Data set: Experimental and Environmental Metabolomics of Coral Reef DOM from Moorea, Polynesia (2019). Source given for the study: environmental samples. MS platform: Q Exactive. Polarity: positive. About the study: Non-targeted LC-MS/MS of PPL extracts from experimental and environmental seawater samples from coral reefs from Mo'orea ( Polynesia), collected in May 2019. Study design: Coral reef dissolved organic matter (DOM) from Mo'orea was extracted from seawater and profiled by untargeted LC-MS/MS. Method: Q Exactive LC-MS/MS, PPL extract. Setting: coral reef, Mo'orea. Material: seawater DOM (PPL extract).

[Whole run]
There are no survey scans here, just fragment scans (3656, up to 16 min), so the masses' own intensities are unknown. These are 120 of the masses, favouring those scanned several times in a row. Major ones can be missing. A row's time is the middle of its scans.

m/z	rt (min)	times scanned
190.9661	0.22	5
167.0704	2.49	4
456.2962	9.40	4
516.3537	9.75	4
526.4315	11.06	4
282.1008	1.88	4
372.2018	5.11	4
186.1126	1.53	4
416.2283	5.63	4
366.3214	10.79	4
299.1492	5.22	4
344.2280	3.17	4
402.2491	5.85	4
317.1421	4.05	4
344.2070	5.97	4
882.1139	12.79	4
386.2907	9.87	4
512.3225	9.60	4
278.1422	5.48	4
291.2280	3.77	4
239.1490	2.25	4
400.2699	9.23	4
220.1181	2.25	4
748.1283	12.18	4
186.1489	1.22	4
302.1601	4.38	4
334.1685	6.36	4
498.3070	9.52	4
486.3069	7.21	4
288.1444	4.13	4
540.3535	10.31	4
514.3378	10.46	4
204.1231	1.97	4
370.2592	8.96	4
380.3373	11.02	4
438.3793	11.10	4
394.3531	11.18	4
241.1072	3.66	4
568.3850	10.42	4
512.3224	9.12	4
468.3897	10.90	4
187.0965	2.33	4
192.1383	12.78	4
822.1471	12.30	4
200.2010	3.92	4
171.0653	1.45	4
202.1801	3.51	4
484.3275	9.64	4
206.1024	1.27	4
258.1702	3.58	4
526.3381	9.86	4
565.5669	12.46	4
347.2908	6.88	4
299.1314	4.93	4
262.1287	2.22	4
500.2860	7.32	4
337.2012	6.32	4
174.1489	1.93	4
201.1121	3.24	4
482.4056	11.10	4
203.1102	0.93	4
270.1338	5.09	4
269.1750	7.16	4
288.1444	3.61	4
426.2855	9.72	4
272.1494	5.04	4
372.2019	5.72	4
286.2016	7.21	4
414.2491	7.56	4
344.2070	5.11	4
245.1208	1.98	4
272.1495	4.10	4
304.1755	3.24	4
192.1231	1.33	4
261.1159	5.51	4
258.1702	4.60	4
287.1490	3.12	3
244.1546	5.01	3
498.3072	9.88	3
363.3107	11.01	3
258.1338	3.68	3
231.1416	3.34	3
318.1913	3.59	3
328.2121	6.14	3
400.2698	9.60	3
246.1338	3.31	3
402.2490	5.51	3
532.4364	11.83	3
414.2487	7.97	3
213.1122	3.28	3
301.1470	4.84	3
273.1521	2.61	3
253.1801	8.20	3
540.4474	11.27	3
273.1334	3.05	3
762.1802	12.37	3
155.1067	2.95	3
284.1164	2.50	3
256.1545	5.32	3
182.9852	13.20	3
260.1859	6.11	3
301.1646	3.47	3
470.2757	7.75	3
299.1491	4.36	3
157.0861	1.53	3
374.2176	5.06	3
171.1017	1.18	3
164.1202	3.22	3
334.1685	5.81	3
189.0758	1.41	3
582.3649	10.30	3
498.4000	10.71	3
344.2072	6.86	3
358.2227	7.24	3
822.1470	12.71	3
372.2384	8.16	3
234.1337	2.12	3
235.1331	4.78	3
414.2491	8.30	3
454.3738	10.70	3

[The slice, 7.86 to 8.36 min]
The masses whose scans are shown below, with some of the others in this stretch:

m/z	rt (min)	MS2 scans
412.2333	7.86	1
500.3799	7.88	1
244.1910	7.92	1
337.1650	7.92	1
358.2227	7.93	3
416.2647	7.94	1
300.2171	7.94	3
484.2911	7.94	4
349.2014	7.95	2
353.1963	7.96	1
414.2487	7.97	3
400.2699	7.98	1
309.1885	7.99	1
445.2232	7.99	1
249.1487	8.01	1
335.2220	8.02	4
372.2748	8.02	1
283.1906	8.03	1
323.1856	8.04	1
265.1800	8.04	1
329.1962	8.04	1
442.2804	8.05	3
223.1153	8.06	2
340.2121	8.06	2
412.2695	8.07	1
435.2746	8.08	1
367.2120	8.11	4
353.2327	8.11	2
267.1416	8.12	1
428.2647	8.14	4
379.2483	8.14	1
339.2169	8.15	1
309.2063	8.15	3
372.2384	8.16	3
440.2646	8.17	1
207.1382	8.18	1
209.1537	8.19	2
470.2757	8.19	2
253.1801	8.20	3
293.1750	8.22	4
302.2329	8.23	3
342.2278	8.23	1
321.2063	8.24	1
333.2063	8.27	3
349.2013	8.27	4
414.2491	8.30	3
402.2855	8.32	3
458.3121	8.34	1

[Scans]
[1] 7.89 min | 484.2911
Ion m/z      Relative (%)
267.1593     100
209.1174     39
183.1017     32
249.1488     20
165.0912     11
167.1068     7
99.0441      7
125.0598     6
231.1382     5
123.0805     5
Ion C25H42NO8+, likely [M+NH4]+ of C25H38O8; structure open.
Fragment ions: 99.0441: C5H7O2+ | 183.1017: C10H15O3+ | 209.1174: C12H17O3+ | 231.1382: C15H19O2+ | 249.1488: C15H21O3+ | 267.1593: C15H23O4+

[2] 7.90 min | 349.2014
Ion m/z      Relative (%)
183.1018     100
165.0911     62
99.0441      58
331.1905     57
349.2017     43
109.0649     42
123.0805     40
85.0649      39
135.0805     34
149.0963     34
Composition C20H29O5+; not identified further.
Fragment ions: 85.0649: C5H9O+ | 99.0441: C5H7O2+ | 109.0649: C7H9O+ | 183.1018: C10H15O3+ | 331.1905: C20H27O4+ (loss of H2O) | 349.2017: C20H29O5+ (precursor)

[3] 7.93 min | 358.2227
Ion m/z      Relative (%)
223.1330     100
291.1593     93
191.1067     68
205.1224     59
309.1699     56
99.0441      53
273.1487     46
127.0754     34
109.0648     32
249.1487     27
Ion C18H32NO6+, likely [M+NH4]+ of C18H28O6; structure open.
Fragment ions: 99.0441: C5H7O2+ | 109.0648: C7H9O+ | 191.1067: C12H15O2+ | 223.1330: C13H19O3+ | 249.1487: C15H21O3+ | 273.1487: C17H21O3+ | 291.1593: C17H23O4+ | 309.1699: C17H25O5+

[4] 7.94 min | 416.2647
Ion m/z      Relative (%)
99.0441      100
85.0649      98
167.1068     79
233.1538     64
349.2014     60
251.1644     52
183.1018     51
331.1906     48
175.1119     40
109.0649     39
Ion C21H38NO7+, likely [M+NH4]+ of C21H34O7; structure open.
Fragment ions: 85.0649: C5H9O+ | 99.0441: C5H7O2+ | 109.0649: C7H9O+ | 175.1119: C12H15O+ | 183.1018: C10H15O3+ | 251.1644: C15H23O3+ | 331.1906: C20H27O4+ | 349.2014: C20H29O5+

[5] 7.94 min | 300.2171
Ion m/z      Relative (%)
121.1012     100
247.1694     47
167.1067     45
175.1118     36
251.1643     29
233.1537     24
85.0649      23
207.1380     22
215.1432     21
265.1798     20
Composition C16H30NO4+; not identified further.
Fragment ions: 85.0649: C5H9O+ | 207.1380: C13H19O2+ | 215.1432: C15H19O+ | 233.1537: C15H21O2+ | 247.1694: C16H23O2+ (loss of 2 H2O + NH3) | 251.1643: C15H23O3+ | 265.1798: C16H25O3+ (loss of H2O + NH3)

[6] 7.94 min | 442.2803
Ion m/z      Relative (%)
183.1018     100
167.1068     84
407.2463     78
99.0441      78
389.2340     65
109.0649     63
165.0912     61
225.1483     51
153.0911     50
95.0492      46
Ion C23H40NO7+, likely [M+NH4]+ of C23H36O7; structure open.
Fragment ions: 95.0492: C6H7O+ | 99.0441: C5H7O2+ | 109.0649: C7H9O+ | 183.1018: C10H15O3+ | 225.1483: C13H21O3+

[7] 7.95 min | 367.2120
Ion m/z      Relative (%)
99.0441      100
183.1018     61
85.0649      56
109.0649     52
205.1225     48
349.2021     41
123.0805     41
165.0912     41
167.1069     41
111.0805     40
Composition C20H31O6+; not identified further.
Fragment ions: 85.0649: C5H9O+ | 99.0441: C5H7O2+ | 109.0649: C7H9O+ | 111.0805: C7H11O+ | 183.1018: C10H15O3+ | 205.1225: C13H17O2+ | 349.2021: C20H29O5+ (loss of H2O)

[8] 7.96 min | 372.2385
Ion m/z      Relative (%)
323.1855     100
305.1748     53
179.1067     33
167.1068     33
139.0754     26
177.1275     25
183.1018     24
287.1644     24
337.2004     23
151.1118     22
Composition C19H34NO6+; not identified further.
Fragment ions: 177.1275: C12H17O+ | 179.1067: C11H15O2+ | 183.1018: C10H15O3+ | 287.1644: C18H23O3+ | 305.1748: C18H25O4+ | 323.1855: C18H27O5+ | 337.2004: C19H29O5+ (loss of H2O + NH3)

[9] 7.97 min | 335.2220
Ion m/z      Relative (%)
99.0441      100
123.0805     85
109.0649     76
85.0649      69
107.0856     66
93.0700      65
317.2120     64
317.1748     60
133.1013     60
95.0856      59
Composition C20H31O4+; not identified further.
Fragment ions: 85.0649: C5H9O+ | 93.0700: C7H9+ | 95.0856: C7H11+ | 99.0441: C5H7O2+ | 107.0856: C8H11+ | 109.0649: C7H9O+ | 317.2120: C20H29O3+ (loss of H2O)

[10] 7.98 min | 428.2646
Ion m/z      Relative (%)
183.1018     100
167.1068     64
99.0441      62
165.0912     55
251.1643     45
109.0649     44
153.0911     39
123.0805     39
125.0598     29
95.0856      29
Composition C22H38NO7+; not identified further.
Fragment ions: 95.0856: C7H11+ | 99.0441: C5H7O2+ | 109.0649: C7H9O+ | 183.1018: C10H15O3+ | 251.1643: C15H23O3+

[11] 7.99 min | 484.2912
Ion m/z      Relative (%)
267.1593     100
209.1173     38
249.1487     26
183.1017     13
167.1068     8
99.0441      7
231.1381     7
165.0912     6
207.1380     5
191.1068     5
Ion C25H42NO8+, likely [M+NH4]+ of C25H38O8; structure open.
Fragment ions: 99.0441: C5H7O2+ | 183.1017: C10H15O3+ | 191.1068: C12H15O2+ | 207.1380: C13H19O2+ | 209.1173: C12H17O3+ | 231.1381: C15H19O2+ | 249.1487: C15H21O3+ | 267.1593: C15H23O4+

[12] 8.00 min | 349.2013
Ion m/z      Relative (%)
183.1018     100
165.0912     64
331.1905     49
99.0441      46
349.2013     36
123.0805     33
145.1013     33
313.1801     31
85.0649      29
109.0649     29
Composition C20H29O5+; not identified further.
Fragment ions: 85.0649: C5H9O+ | 99.0441: C5H7O2+ | 109.0649: C7H9O+ | 183.1018: C10H15O3+ | 313.1801: C20H25O3+ (loss of 2 H2O) | 331.1905: C20H27O4+ (loss of H2O) | 349.2013: C20H29O5+ (precursor)

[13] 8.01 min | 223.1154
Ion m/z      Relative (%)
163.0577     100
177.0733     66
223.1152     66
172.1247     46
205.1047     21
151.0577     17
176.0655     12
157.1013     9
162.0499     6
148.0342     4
Composition C13H19OS+; not identified further. Likely class: Thiophenols.
Fragment ions: 151.0577: C9H11S+ (loss of C4H8O) | 157.1013: C12H13+ | 163.0577: C10H11S+ (loss of C3H8O) | 172.1247: C13H16+• | 176.0655: C11H12S+• | 177.0733: C11H13S+ (loss of C2H6O) | 205.1047: C13H17S+ (loss of H2O) | 223.1152: C13H19OS+ (precursor)

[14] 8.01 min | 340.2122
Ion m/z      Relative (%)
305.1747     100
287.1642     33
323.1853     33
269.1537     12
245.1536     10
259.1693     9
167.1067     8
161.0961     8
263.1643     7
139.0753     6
Ion C18H30NO5+, likely [M+NH4]+ of C18H26O5; structure open.
Fragment ions: 161.0961: C11H13O+ | 245.1536: C16H21O2+ | 259.1693: C17H23O2+ | 263.1643: C16H23O3+ (loss of C2H7NO2) | 269.1537: C18H21O2+ | 287.1642: C18H23O3+ (loss of 2 H2O + NH3) | 305.1747: C18H25O4+ (loss of H2O + NH3) | 323.1853: C18H27O5+ (loss of NH3)

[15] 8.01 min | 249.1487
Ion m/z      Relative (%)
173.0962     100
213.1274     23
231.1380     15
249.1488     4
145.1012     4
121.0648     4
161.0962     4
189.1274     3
Composition C15H21O3+; not identified further.
Fragment ions: 173.0962: C12H13O+ (loss of C3H8O2) | 213.1274: C15H17O+ (loss of 2 H2O) | 231.1380: C15H19O2+ (loss of H2O) | 249.1488: C15H21O3+ (precursor)

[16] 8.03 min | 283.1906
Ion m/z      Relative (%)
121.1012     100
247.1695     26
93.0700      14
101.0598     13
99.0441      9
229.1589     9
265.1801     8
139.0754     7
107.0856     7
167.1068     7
Ion C16H27O4+, likely [M+H]+ of C16H26O4; structure open.
Fragment ions: 93.0700: C7H9+ | 99.0441: C5H7O2+ | 101.0598: C5H9O2+ | 107.0856: C8H11+ | 229.1589: C16H21O+ (loss of 3 H2O) | 247.1695: C16H23O2+ (loss of 2 H2O) | 265.1801: C16H25O3+ (loss of H2O)

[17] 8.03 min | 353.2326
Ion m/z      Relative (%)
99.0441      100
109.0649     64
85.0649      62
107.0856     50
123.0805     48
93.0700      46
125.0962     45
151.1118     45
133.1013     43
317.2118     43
Ion C20H33O5+, likely [M+H]+ of C20H32O5; structure open.
Fragment ions: 85.0649: C5H9O+ | 93.0700: C7H9+ | 99.0441: C5H7O2+ | 107.0856: C8H11+ | 109.0649: C7H9O+ | 317.2118: C20H29O3+ (loss of 2 H2O)

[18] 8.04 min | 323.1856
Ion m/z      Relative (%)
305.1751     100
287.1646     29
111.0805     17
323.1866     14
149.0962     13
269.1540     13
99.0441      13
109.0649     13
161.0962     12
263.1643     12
Composition C18H27O5+; not identified further.
Fragment ions: 99.0441: C5H7O2+ | 109.0649: C7H9O+ | 111.0805: C7H11O+ | 161.0962: C11H13O+ | 263.1643: C16H23O3+ (loss of C2H4O2) | 269.1540: C18H21O2+ (loss of 3 H2O) | 287.1646: C18H23O3+ (loss of 2 H2O) | 305.1751: C18H25O4+ (loss of H2O) | 323.1866: C18H27O5+ (precursor)

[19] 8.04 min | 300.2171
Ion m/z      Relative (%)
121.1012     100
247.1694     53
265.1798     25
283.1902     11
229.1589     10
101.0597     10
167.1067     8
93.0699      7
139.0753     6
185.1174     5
Ion C16H30NO4+, likely [M+NH4]+ of C16H26O4; structure open.
Fragment ions: 93.0699: C7H9+ | 101.0597: C5H9O2+ | 185.1174: C10H17O3+ | 229.1589: C16H21O+ | 247.1694: C16H23O2+ (loss of 2 H2O + NH3) | 265.1798: C16H25O3+ (loss of H2O + NH3) | 283.1902: C16H27O4+ (loss of NH3)

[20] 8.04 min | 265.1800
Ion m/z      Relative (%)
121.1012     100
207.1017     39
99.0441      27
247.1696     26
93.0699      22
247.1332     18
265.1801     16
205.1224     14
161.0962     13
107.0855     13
Comes out with scan 16, and the two masses fit one molecule, C16H26O4, as [M+H]+ there and [M+H-H2O]+ here. The ion is then C16H25O3+.
Fragment ions: 93.0699: C7H9+ | 99.0441: C5H7O2+ | 107.0855: C8H11+ | 161.0962: C11H13O+ | 205.1224: C13H17O2+ (loss of C3H8O) | 207.1017: C12H15O3+ (loss of C4H10) | 247.1696: C16H23O2+ (loss of H2O) | 265.1801: C16H25O3+ (precursor)

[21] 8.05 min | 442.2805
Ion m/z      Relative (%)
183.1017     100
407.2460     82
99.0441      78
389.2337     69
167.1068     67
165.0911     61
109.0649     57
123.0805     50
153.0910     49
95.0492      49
Ion C23H40NO7+, likely [M+NH4]+ of C23H36O7; structure open.
Fragment ions: 95.0492: C6H7O+ | 99.0441: C5H7O2+ | 109.0649: C7H9O+ | 183.1017: C10H15O3+ | 389.2337: C23H33O5+ (loss of 2 H2O + NH3)

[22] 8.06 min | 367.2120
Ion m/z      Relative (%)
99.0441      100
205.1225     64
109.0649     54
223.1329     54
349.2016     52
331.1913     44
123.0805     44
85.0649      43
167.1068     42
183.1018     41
Composition C20H31O6+; not identified further.
Fragment ions: 85.0649: C5H9O+ | 99.0441: C5H7O2+ | 109.0649: C7H9O+ | 183.1018: C10H15O3+ | 205.1225: C13H17O2+ | 223.1329: C13H19O3+ | 331.1913: C20H27O4+ (loss of 2 H2O) | 349.2016: C20H29O5+ (loss of H2O)

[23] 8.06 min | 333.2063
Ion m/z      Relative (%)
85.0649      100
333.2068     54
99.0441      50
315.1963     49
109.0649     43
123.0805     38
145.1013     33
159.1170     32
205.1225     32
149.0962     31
Composition C20H29O4+; not identified further.
Fragment ions: 85.0649: C5H9O+ | 99.0441: C5H7O2+ | 109.0649: C7H9O+ | 159.1170: C12H15+ | 205.1225: C13H17O2+ | 315.1963: C20H27O3+ (loss of H2O) | 333.2068: C20H29O4+ (precursor)

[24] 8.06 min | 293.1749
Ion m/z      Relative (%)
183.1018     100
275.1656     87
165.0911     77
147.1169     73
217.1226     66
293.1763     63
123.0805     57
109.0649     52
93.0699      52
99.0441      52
Composition C17H25O4+; not identified further.
Fragment ions: 93.0699: C7H9+ | 99.0441: C5H7O2+ | 109.0649: C7H9O+ | 147.1169: C11H15+ | 183.1018: C10H15O3+ | 217.1226: C14H17O2+ (loss of C3H8O2) | 293.1763: C17H25O4+ (precursor)

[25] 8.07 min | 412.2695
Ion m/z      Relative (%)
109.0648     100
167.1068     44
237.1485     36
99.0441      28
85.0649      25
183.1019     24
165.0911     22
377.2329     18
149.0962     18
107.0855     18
Composition C22H38NO6+; not identified further.
Fragment ions: 85.0649: C5H9O+ | 99.0441: C5H7O2+ | 107.0855: C8H11+ | 109.0648: C7H9O+ | 183.1019: C10H15O3+ | 237.1485: C14H21O3+ | 377.2329: C22H33O5+ (loss of H2O + NH3)

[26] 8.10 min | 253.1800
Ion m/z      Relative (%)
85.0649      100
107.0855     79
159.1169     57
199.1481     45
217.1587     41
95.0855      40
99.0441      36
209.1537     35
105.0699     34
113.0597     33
Composition C15H25O3+; not identified further.
Fragment ions: 85.0649: C5H9O+ | 95.0855: C7H11+ | 99.0441: C5H7O2+ | 105.0699: C8H9+ | 107.0855: C8H11+ | 113.0597: C6H9O2+ | 159.1169: C12H15+ | 199.1481: C15H19+ (loss of 3 H2O) | 209.1537: C13H21O2+ (loss of C2H4O) | 217.1587: C15H21O+ (loss of 2 H2O)

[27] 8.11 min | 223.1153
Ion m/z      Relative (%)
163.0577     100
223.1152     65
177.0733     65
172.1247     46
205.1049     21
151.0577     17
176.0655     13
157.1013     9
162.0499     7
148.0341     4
Composition C13H19OS+; not identified further. Likely class: Thiophenols.
Fragment ions: 151.0577: C9H11S+ (loss of C4H8O) | 157.1013: C12H13+ | 163.0577: C10H11S+ (loss of C3H8O) | 172.1247: C13H16+• | 176.0655: C11H12S+• | 177.0733: C11H13S+ (loss of C2H6O) | 205.1049: C13H17S+ (loss of H2O) | 223.1152: C13H19OS+ (precursor)

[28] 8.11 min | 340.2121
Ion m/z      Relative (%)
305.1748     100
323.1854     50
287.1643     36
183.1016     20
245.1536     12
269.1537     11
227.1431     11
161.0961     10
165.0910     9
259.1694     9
Ion C18H30NO5+, likely [M+NH4]+ of C18H26O5; structure open.
Fragment ions: 161.0961: C11H13O+ | 183.1016: C10H15O3+ | 227.1431: C16H19O+ | 245.1536: C16H21O2+ | 259.1694: C17H23O2+ | 269.1537: C18H21O2+ | 287.1643: C18H23O3+ (loss of 2 H2O + NH3) | 305.1748: C18H25O4+ (loss of H2O + NH3) | 323.1854: C18H27O5+ (loss of NH3)

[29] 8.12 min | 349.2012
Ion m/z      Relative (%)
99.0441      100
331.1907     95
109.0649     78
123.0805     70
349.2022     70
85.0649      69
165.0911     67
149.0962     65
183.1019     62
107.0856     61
Composition C20H29O5+; not identified further.
Fragment ions: 85.0649: C5H9O+ | 99.0441: C5H7O2+ | 107.0856: C8H11+ | 109.0649: C7H9O+ | 183.1019: C10H15O3+ | 331.1907: C20H27O4+ (loss of H2O) | 349.2022: C20H29O5+ (precursor)

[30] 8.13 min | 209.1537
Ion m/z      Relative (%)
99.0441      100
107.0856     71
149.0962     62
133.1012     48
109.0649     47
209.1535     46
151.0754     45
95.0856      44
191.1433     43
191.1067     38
Composition C13H21O2+; not identified further.
Fragment ions: 95.0856: C7H11+ | 99.0441: C5H7O2+ | 107.0856: C8H11+ | 109.0649: C7H9O+ | 151.0754: C9H11O2+ (loss of C4H10) | 191.1433: C13H19O+ (loss of H2O) | 209.1535: C13H21O2+ (precursor)

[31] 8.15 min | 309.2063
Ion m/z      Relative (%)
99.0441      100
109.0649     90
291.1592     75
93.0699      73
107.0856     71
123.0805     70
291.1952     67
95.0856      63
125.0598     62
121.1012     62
Composition C18H29O4+; not identified further.
Fragment ions: 93.0699: C7H9+ | 95.0856: C7H11+ | 99.0441: C5H7O2+ | 107.0856: C8H11+ | 109.0649: C7H9O+ | 291.1952: C18H27O3+ (loss of H2O)

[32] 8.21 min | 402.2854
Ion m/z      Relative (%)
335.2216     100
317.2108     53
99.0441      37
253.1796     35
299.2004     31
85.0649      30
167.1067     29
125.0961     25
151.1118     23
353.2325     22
Ion C21H40NO6+, likely [M+NH4]+ of C21H36O6; structure open.
Fragment ions: 85.0649: C5H9O+ | 99.0441: C5H7O2+ | 253.1796: C15H25O3+ | 299.2004: C20H27O2+ | 317.2108: C20H29O3+ | 335.2216: C20H31O4+ | 353.2325: C20H33O5+

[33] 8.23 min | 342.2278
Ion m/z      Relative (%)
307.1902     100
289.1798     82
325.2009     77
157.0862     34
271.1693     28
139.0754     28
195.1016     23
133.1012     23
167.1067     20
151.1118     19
Ion C18H32NO5+, likely [M+NH4]+ of C18H28O5; structure open.
Fragment ions: 157.0862: C8H13O3+ | 195.1016: C11H15O3+ | 271.1693: C18H23O2+ | 289.1798: C18H25O3+ (loss of 2 H2O + NH3) | 307.1902: C18H27O4+ (loss of H2O + NH3) | 325.2009: C18H29O5+ (loss of NH3)

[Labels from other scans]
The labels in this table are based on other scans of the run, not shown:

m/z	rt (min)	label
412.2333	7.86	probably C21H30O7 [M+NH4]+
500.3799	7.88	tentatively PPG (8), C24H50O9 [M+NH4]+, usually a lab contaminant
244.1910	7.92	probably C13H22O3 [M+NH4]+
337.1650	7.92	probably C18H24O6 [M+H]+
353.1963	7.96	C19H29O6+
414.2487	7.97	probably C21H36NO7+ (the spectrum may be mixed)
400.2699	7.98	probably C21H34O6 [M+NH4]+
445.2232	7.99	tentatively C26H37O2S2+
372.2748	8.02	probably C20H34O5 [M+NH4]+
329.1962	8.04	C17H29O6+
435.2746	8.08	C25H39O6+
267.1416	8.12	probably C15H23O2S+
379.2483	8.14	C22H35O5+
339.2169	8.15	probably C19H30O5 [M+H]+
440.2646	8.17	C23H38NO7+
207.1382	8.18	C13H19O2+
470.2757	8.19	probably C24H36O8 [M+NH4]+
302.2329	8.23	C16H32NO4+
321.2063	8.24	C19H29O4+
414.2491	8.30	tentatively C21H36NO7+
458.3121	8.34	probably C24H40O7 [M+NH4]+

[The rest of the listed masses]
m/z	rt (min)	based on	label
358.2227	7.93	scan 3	probably C18H28O6 [M+NH4]+
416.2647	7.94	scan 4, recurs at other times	probably C21H34O7 [M+NH4]+ (perhaps background, or a peak's tail)
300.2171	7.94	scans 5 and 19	probably C16H26O4 [M+NH4]+
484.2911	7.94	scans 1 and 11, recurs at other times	probably C25H38O8 [M+NH4]+ (perhaps background, or a peak's tail)
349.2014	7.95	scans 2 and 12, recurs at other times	C20H29O5+ (perhaps background, or a peak's tail)
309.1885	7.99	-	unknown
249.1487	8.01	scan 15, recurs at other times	C15H21O3+ (perhaps background, or a peak's tail)
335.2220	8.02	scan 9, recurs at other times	C20H31O4+ (perhaps background, or a peak's tail)
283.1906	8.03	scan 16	probably C16H26O4 [M+H]+
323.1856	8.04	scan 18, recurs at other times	C18H27O5+ (perhaps background, or a peak's tail)
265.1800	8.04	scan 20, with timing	probably [M+H-H2O]+ of the molecule that gives 283.1906 (C16H26O4)
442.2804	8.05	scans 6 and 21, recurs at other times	probably C23H36O7 [M+NH4]+ (perhaps background, or a peak's tail)
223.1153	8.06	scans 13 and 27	C13H19OS+
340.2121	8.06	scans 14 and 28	probably C18H26O5 [M+NH4]+
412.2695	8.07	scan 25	C22H38NO6+
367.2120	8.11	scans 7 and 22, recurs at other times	C20H31O6+ (perhaps background, or a peak's tail)
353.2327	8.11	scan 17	probably C20H32O5 [M+H]+
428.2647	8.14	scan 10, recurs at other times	C22H38NO7+ (perhaps background, or a peak's tail)
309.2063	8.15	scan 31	C18H29O4+
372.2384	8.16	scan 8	C19H34NO6+
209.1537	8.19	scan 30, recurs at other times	C13H21O2+ (perhaps background, or a peak's tail)
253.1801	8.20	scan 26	C15H25O3+
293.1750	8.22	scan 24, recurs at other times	C17H25O4+ (perhaps background, or a peak's tail)
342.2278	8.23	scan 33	probably C18H28O5 [M+NH4]+
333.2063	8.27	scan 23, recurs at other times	C20H29O4+ (perhaps background, or a peak's tail)
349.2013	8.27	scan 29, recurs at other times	C20H29O5+ (perhaps background, or a peak's tail)
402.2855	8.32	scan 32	probably C21H36O6 [M+NH4]+

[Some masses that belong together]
- At 8.03 min, 2 masses probably come from one molecule, C16H26O4: 283.1906 [M+H]+ and 265.1800 [M+H-H2O]+.